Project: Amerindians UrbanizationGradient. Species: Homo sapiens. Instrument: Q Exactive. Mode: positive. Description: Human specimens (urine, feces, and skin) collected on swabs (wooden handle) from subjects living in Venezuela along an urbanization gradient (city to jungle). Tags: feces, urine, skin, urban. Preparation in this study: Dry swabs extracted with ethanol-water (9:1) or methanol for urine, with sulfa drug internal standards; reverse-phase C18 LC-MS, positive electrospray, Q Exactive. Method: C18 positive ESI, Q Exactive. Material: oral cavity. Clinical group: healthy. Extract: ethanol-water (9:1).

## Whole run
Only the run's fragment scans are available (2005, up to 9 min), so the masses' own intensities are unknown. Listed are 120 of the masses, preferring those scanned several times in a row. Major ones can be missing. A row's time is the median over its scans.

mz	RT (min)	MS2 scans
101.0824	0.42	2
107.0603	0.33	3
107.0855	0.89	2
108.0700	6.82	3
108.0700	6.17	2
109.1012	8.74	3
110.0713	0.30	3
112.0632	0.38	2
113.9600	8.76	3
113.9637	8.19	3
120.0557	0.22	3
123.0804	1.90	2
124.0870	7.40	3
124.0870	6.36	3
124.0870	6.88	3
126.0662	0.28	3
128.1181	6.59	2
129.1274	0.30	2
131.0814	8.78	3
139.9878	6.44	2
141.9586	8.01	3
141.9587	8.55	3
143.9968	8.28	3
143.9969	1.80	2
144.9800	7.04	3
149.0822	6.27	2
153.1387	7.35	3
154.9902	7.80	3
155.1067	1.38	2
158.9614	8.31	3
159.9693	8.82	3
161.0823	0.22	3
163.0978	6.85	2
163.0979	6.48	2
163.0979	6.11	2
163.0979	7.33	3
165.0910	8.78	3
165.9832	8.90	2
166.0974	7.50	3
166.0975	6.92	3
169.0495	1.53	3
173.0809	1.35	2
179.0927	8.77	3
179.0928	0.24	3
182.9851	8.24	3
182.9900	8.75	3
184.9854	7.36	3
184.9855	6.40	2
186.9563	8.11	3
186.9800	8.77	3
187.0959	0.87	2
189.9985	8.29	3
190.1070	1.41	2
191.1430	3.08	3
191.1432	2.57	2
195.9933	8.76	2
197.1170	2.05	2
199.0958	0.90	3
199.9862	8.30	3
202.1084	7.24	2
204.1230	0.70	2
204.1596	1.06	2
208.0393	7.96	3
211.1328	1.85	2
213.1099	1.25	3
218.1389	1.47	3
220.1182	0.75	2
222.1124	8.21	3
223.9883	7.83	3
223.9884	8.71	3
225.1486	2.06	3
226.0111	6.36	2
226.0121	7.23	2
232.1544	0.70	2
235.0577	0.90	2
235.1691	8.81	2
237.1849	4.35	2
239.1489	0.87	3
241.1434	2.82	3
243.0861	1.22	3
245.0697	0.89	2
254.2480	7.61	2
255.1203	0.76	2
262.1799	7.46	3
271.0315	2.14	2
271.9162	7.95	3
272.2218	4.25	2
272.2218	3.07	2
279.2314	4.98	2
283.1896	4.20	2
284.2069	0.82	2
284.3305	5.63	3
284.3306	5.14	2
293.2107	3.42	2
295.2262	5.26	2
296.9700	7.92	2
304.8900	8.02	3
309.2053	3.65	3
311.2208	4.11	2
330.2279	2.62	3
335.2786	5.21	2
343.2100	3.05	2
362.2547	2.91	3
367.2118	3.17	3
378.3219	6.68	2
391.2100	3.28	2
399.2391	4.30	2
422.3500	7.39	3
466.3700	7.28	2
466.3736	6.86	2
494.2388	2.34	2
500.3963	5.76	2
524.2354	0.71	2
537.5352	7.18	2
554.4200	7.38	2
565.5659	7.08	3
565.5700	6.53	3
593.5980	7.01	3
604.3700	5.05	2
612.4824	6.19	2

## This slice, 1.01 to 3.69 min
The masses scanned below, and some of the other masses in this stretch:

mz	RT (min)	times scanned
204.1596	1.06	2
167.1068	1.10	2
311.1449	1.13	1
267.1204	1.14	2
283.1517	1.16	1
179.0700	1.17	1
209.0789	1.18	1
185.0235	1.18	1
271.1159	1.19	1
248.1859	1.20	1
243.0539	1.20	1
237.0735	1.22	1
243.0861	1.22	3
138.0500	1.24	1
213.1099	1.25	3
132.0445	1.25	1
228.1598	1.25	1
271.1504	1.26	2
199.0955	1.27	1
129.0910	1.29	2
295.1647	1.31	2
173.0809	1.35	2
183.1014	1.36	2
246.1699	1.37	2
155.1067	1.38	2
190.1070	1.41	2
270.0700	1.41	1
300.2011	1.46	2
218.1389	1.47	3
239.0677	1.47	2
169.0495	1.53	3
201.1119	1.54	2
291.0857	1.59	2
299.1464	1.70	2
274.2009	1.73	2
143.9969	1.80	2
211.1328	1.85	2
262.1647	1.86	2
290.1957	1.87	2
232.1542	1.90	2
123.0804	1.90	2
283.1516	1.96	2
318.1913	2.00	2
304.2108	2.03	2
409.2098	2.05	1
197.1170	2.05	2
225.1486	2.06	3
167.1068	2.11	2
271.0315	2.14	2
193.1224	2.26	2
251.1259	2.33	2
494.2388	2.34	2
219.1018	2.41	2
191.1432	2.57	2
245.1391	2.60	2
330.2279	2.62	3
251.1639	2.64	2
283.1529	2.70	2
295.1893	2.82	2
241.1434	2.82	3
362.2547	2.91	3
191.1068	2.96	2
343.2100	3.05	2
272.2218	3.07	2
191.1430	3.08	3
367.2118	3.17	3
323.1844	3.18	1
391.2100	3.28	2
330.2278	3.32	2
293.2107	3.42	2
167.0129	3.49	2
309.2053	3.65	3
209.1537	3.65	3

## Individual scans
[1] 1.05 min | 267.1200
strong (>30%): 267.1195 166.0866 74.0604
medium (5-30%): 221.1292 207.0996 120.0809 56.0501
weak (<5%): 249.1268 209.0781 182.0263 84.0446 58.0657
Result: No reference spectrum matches. No formula scored well. By mass alone: 120.0809 C8H10N+, 74.0604 C3H8NO+, 56.0501 C3H6N+.

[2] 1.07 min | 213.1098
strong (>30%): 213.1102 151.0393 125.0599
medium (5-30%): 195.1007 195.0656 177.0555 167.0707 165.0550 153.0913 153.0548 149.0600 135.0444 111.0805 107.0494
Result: Best ion formula, uncertain: C9H18NaO4+. This spectrum alone may not be enough to confirm it.

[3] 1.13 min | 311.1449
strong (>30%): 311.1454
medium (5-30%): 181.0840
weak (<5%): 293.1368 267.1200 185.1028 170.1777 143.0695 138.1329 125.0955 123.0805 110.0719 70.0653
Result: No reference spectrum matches. No formula scored well. By mass alone: 70.0653 C4H8N+.

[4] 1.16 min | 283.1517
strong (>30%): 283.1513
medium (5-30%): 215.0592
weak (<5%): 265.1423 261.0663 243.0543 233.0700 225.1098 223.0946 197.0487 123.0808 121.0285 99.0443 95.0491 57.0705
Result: Likely formula C13H24O5 ([M+Na]+, ion C13H24NaO5+).

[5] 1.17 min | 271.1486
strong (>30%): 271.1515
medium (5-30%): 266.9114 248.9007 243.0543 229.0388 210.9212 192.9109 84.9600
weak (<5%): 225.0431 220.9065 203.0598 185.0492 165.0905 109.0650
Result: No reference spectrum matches. No formula scored well. By mass alone: 109.0650 C7H9O+.

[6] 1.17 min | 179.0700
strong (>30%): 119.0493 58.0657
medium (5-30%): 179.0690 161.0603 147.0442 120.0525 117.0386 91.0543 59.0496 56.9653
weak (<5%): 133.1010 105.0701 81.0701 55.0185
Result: Likely formula C10H10O3 ([M+H]+, ion C10H11O3+).
Peaks:
55.0185 C3H3O+
59.0496 C3H7O+
91.0543 C7H7+
105.0701 C8H9+
119.0493 C8H7O+
147.0442 C9H7O2+
161.0603 C10H9O2+
179.0690 precursor

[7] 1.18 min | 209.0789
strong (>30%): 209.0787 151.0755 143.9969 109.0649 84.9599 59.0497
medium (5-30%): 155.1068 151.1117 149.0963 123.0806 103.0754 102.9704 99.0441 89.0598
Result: Best ion formula, uncertain: C9H14NaO4+. Another ion of the same compound would help confirm this.

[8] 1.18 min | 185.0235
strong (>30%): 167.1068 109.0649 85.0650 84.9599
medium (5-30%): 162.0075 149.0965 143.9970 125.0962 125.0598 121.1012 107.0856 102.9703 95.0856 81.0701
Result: Likely calcium adduct ion: CaC6H8N3Na+. This scan alone may not settle the call.

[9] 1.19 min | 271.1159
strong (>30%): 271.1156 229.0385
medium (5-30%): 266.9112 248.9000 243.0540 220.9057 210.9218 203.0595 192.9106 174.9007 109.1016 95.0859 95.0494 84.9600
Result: Best ion formula, uncertain: C11H20NaO6+. This scan alone may not settle the call.

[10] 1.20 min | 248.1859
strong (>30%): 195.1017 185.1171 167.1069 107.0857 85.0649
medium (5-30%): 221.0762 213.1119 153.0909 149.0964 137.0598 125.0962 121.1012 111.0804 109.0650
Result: Likely formula C12H22O4 ([M+NH4]+, ion C12H26NO4+).
Peaks:
85.0649 C5H9O+
107.0857 C8H11+
109.0650 C7H9O+
111.0804 C7H11O+
149.0964 C10H13O+
153.0909 C9H13O2+
167.1069 C10H15O2+
185.1171 C10H17O3+

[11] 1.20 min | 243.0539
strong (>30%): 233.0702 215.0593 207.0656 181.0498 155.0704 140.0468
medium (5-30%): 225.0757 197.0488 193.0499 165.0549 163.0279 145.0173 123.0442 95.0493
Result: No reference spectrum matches. Tentative formulas, best first: C10H12ClN2O3+, score 0.20. Precursor loses CO to 215.0593, CH2O2 to 197.0488. By mass alone: 155.0704 C8H11O3+, 123.0442 C7H7O2+, 95.0493 C6H7O+.

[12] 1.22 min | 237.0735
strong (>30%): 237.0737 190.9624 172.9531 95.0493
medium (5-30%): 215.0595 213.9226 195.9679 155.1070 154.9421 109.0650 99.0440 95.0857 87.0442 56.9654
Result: Ion formula C10H14NaO5+; adduct and structure open. This scan alone may not settle the call.

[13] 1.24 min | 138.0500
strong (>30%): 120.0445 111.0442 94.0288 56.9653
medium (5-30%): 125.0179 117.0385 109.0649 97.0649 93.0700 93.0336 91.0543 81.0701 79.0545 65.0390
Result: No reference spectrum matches. No formula scored well. By mass alone: 93.0700 C7H9+, 91.0543 C7H7+, 79.0545 C6H7+, 65.0390 C5H5+.

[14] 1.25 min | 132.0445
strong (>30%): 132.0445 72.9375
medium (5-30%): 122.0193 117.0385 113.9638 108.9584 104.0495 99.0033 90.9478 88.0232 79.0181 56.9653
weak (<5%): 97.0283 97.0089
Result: Best ion formula, uncertain: C8H6NO+. This spectrum alone may not be enough to confirm it.

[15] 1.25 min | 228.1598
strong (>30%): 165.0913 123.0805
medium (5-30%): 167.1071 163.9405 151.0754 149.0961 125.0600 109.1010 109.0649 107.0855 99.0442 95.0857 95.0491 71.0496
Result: Likely formula C12H18O3 ([M+NH4]+, ion C12H22NO3+).
Peaks:
71.0496 C4H7O+
95.0491 C6H7O+
95.0857 C7H11+
99.0442 C5H7O2+
107.0855 C8H11+
109.0649 C7H9O+
109.1010 C8H13+
125.0600 C7H9O2+
149.0961 C10H13O+
151.0754 C9H11O2+
165.0913 C10H13O2+
167.1071 C10H15O2+

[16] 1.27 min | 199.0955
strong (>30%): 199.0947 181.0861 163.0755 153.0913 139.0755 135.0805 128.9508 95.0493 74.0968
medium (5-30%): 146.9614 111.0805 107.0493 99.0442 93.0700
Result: Likely formula C10H14O4 ([M+H]+, ion C10H15O4+). This scan alone may not settle the call.
Peaks:
93.0700 C7H9+
95.0493 C6H7O+
99.0442 C5H7O2+
107.0493 C7H7O+
111.0805 C7H11O+
135.0805 C9H11O+
139.0755 C8H11O2+
153.0913 C9H13O2+
163.0755 C10H11O2+
181.0861 C10H13O3+
199.0947 precursor
Candidates for C10H14O4 [M+H]+, with the chance of each:
1-(2-methyl-5-oxooxolan-2-yl)pentane-1,4-dione, CC(=O)CCC(=O)C1(C)CCC(=O)O1 (0.21)
other (0.79)

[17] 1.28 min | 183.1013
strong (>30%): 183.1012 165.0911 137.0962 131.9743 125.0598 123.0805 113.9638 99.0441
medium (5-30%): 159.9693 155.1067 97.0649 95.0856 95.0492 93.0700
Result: Likely formula C10H14O3 ([M+H]+, ion C10H15O3+).
Peaks:
93.0700 C7H9+
95.0492 C6H7O+
95.0856 C7H11+
97.0649 C6H9O+
99.0441 C5H7O2+
125.0598 C7H9O2+
137.0962 C9H13O+
155.1067 C9H15O2+
165.0911 C10H13O2+
183.1012 precursor

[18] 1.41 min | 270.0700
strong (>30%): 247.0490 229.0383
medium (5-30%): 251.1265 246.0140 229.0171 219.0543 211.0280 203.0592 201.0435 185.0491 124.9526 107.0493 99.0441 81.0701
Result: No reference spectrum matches. No formula scored well.

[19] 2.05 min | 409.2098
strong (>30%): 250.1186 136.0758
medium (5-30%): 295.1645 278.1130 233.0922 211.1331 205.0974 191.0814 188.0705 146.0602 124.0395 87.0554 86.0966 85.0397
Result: Likely formula C19H28N4O6 ([M+H]+, ion C19H29N4O6+).
Peaks:
85.0397 C3H5N2O+
86.0966 C5H12N+
87.0554 C3H7N2O+
124.0395 C6H6NO2+
136.0758 C8H10NO+
146.0602 C9H8NO+
188.0705 C11H10NO2+
191.0814 C10H11N2O2+
205.0974 C11H13N2O2+
211.1331 C12H19O3+
233.0922 C12H13N2O3+
250.1186 C12H16N3O3+
278.1130 C13H16N3O4+
295.1645 C15H23N2O4+
Candidates for C19H28N4O6 [M+H]+, with the chance of each:
Asn-Tyr-Leu, CC(C)CC(NC(=O)C(Cc1ccc(O)cc1)NC(=O)C(N)CC(N)=O)C(=O)O (0.07)
Asn-Tyr-Ile, CCC(C)C(NC(=O)C(Cc1ccc(O)cc1)NC(=O)C(N)CC(N)=O)C(=O)O (0.04)
other (0.89)

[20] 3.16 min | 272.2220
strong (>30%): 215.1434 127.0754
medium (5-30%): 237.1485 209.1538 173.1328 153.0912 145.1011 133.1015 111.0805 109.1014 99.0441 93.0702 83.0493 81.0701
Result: Likely formula C15H26O3 ([M+NH4]+, ion C15H30NO3+).
Peaks:
81.0701 C6H9+
83.0493 C5H7O+
93.0702 C7H9+
99.0441 C5H7O2+
109.1014 C8H13+
111.0805 C7H11O+
127.0754 C7H11O2+
145.1011 C11H13+
173.1328 C13H17+
209.1538 C13H21O2+

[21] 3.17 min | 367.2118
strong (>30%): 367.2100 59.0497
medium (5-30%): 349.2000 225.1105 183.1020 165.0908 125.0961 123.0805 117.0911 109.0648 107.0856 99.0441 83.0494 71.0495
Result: Best ion formula, uncertain: C20H31O6+. This scan alone may not settle the call.
Peaks:
59.0497 C3H7O+
71.0495 C4H7O+
83.0494 C5H7O+
99.0441 C5H7O2+
107.0856 C8H11+
109.0648 C7H9O+
117.0911 C6H13O2+
165.0908 C10H13O2+
183.1020 C10H15O3+
349.2000 C20H29O5+
367.2100 precursor

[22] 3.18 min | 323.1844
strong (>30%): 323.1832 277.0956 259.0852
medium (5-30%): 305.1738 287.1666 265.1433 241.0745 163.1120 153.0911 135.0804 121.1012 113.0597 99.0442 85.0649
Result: Best ion formula, uncertain: C16H28NaO5+. This scan alone may not settle the call. Some main peaks are unassigned, so the spectrum may be mixed.

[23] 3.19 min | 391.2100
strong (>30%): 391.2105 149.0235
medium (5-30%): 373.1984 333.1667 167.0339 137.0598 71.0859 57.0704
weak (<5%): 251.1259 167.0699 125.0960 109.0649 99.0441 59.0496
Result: Best ion formula, uncertain: C20H32NaO6+.
Peaks:
57.0704 C4H9+
59.0496 C3H7O+
71.0859 C5H11+
99.0441 C5H7O2+
109.0649 C7H9O+
137.0598 C8H9O2+
149.0235 C8H5O3+
167.0339 C8H7O4+
167.0699 C9H11O3+
251.1259 C12H20NaO4+
333.1667 C17H26NaO5+
373.1984 C20H30NaO5+
391.2105 precursor

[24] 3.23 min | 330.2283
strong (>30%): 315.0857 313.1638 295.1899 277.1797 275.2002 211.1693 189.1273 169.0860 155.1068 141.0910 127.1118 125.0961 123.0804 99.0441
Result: Likely formula C17H28O5 ([M+NH4]+, ion C17H32NO5+). This scan alone may not settle the call.
Peaks:
99.0441 C5H7O2+
127.1118 C8H15O+
141.0910 C8H13O2+
155.1068 C9H15O2+
169.0860 C9H13O3+
211.1693 C13H23O2+
277.1797 C17H25O3+
295.1899 C17H27O4+

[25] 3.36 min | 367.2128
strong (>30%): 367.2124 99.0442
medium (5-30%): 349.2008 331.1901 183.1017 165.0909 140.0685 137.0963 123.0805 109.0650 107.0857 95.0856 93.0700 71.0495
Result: Likely formula C20H30O6 ([M+H]+, ion C20H31O6+).
Peaks:
71.0495 C4H7O+
93.0700 C7H9+
95.0856 C7H11+
99.0442 C5H7O2+
107.0857 C8H11+
109.0650 C7H9O+
137.0963 C9H13O+
165.0909 C10H13O2+
183.1017 C10H15O3+
331.1901 C20H27O4+
349.2008 C20H29O5+
367.2124 precursor

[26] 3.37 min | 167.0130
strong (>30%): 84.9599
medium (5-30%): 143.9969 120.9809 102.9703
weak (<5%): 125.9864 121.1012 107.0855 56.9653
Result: Likely inorganic or metal-containing ion.

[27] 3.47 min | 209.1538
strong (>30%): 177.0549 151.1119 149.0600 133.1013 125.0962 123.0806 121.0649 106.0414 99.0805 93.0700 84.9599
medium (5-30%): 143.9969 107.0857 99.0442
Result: Likely formula C13H20O2 ([M+H]+, ion C13H21O2+).
Peaks:
93.0700 C7H9+
99.0442 C5H7O2+
99.0805 C6H11O+
106.0414 C7H6O+•
107.0857 C8H11+
121.0649 C8H9O+
151.1119 C10H15O+

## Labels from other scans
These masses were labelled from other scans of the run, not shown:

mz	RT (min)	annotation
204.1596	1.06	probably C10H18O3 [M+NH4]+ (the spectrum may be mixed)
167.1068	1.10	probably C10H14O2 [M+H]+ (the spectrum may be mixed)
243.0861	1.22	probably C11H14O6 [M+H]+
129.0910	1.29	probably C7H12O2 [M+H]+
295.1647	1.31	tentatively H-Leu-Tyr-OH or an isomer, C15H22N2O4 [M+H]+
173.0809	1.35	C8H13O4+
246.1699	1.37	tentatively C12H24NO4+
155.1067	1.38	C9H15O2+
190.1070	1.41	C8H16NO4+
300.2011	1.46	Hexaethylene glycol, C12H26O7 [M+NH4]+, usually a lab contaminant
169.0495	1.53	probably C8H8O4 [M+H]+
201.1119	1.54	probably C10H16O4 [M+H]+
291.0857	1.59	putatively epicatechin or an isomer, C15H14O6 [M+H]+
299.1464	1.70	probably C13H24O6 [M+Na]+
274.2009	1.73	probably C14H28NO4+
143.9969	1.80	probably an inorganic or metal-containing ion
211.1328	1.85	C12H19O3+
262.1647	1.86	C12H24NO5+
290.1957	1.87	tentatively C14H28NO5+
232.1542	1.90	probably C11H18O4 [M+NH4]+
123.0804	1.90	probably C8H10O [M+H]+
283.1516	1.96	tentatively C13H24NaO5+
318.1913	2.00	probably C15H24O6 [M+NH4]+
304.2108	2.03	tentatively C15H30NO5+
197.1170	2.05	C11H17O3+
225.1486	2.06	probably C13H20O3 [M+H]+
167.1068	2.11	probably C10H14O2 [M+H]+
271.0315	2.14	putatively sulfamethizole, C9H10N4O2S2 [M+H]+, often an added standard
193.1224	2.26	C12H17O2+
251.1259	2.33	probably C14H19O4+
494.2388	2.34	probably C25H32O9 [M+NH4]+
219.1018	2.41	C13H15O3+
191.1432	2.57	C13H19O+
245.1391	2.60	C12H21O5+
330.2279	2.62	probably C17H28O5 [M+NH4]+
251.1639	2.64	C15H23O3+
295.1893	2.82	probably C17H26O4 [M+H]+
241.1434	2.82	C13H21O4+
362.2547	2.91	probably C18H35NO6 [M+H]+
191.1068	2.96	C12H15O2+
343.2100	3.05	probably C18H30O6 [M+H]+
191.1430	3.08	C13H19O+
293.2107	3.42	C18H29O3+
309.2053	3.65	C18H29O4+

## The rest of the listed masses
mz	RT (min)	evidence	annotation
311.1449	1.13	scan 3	unassigned
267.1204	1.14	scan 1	unassigned
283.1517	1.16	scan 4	probably C13H24O5 [M+Na]+
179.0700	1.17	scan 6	probably C10H10O3 [M+H]+
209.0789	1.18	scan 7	tentatively C9H14NaO4+
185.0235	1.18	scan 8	probably a calcium adduct ion
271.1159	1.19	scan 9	tentatively C11H20NaO6+
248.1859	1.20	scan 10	probably C12H22O4 [M+NH4]+
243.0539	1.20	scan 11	unassigned
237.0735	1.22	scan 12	probably C10H14NaO5+
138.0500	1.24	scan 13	unassigned
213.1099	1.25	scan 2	tentatively C9H18NaO4+
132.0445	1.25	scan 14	tentatively C8H6NO+
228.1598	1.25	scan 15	probably C12H18O3 [M+NH4]+
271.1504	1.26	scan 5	unassigned
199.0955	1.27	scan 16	probably C10H14O4 [M+H]+
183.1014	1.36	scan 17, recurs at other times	probably C10H14O3 [M+H]+ (perhaps background, or a peak's tail)
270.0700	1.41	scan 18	unassigned
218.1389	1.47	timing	probably [M+NH4]+ of the molecule that gives 201.1119 (C10H16O4)
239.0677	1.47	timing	probably [M+K]+ of the molecule that gives 201.1119 (C10H16O4)
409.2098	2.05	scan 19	probably C19H28N4O6 [M+H]+
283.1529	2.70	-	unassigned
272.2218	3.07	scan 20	probably C15H26O3 [M+NH4]+
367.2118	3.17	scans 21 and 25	probably C20H30O6 [M+H]+
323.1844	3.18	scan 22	tentatively C16H28NaO5+ (the spectrum may be mixed)
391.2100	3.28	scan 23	tentatively C20H32NaO6+
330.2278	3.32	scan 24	probably C17H28O5 [M+NH4]+
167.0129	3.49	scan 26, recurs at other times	probably an inorganic or metal-containing ion (perhaps background, or a peak's tail)
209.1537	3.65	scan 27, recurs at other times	probably C13H20O2 [M+H]+ (perhaps background, or a peak's tail)

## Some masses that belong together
- At 1.54 min, 3 masses probably come from one molecule, C10H16O4: 201.1119 [M+H]+, 218.1389 [M+NH4]+ and 239.0677 [M+K]+.